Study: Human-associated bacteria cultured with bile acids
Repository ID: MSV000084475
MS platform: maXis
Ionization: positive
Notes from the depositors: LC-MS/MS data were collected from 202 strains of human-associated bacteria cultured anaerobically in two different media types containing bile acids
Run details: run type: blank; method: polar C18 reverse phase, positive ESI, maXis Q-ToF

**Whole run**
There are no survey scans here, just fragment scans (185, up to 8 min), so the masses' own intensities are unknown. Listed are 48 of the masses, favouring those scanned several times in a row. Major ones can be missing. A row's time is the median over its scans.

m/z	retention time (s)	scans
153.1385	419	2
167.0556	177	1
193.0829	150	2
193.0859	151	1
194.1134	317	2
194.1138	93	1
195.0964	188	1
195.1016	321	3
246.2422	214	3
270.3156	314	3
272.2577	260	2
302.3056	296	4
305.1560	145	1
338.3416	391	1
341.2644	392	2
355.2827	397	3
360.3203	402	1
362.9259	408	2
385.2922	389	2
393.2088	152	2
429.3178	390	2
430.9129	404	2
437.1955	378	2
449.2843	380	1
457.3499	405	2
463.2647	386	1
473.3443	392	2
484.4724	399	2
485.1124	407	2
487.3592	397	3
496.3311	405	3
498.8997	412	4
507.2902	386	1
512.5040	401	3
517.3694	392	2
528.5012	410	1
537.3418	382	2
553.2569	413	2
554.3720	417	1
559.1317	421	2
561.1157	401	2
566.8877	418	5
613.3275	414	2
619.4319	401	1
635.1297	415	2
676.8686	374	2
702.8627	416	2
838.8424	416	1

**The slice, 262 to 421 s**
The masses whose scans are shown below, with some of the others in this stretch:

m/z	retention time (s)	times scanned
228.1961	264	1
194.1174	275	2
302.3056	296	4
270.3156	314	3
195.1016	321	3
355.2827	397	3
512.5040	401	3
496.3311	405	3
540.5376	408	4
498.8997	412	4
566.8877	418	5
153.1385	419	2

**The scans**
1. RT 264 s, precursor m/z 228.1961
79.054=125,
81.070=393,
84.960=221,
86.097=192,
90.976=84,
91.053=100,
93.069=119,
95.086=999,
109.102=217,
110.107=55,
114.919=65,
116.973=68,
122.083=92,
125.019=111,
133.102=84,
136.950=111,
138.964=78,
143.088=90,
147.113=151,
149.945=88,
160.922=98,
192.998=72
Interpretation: Composition C13H26NO2+; not identified further.
Fragment ions:
79.054 C6H7+
81.070 C6H9+
86.097 C5H12N+
91.053 C7H7+
93.069 C7H9+
95.086 C7H11+
109.102 C8H13+
133.102 C10H13+

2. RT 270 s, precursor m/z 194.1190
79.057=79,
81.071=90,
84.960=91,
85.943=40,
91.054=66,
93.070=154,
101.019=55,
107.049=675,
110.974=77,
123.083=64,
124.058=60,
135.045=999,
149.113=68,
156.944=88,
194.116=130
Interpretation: Composition C11H16NO2+; not identified further.
Fragment ions:
81.071 C6H9+
91.054 C7H7+
93.070 C7H9+
107.049 C7H7O+
135.045 C8H7O2+
194.116 precursor

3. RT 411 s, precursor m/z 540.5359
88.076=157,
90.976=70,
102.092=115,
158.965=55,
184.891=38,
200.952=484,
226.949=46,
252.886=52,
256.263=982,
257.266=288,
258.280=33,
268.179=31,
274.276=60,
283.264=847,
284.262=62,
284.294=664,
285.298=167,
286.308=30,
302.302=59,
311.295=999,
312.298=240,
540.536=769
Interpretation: Composition C34H70NO3+; not identified further.
Fragment ions:
88.076 C4H10NO+
102.092 C5H12NO+
256.263 C16H34NO+
274.276 C16H36NO2+
283.264 C18H35O2+
284.294 C18H38NO+
311.295 C20H39O2+
540.536 precursor

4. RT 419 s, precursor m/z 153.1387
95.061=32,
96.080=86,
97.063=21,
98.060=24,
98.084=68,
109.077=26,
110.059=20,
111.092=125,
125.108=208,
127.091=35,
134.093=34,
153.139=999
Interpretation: Composition C9H17N2+; not identified further. Likely class: Azepanes.
Fragment ions:
96.080 C6H10N+
109.077 C6H9N2+
111.092 C6H11N2+
125.108 C7H13N2+
153.139 precursor

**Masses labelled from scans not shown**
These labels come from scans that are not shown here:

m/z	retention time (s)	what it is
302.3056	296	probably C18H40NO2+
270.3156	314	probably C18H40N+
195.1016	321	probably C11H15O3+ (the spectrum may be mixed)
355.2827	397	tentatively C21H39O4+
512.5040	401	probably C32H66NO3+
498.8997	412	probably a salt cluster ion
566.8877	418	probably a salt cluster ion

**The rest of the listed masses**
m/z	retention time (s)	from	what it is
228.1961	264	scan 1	C13H26NO2+
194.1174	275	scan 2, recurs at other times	C11H16NO2+ (perhaps background, or a peak's tail)
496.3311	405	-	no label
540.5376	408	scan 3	C34H70NO3+
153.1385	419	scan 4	C9H17N2+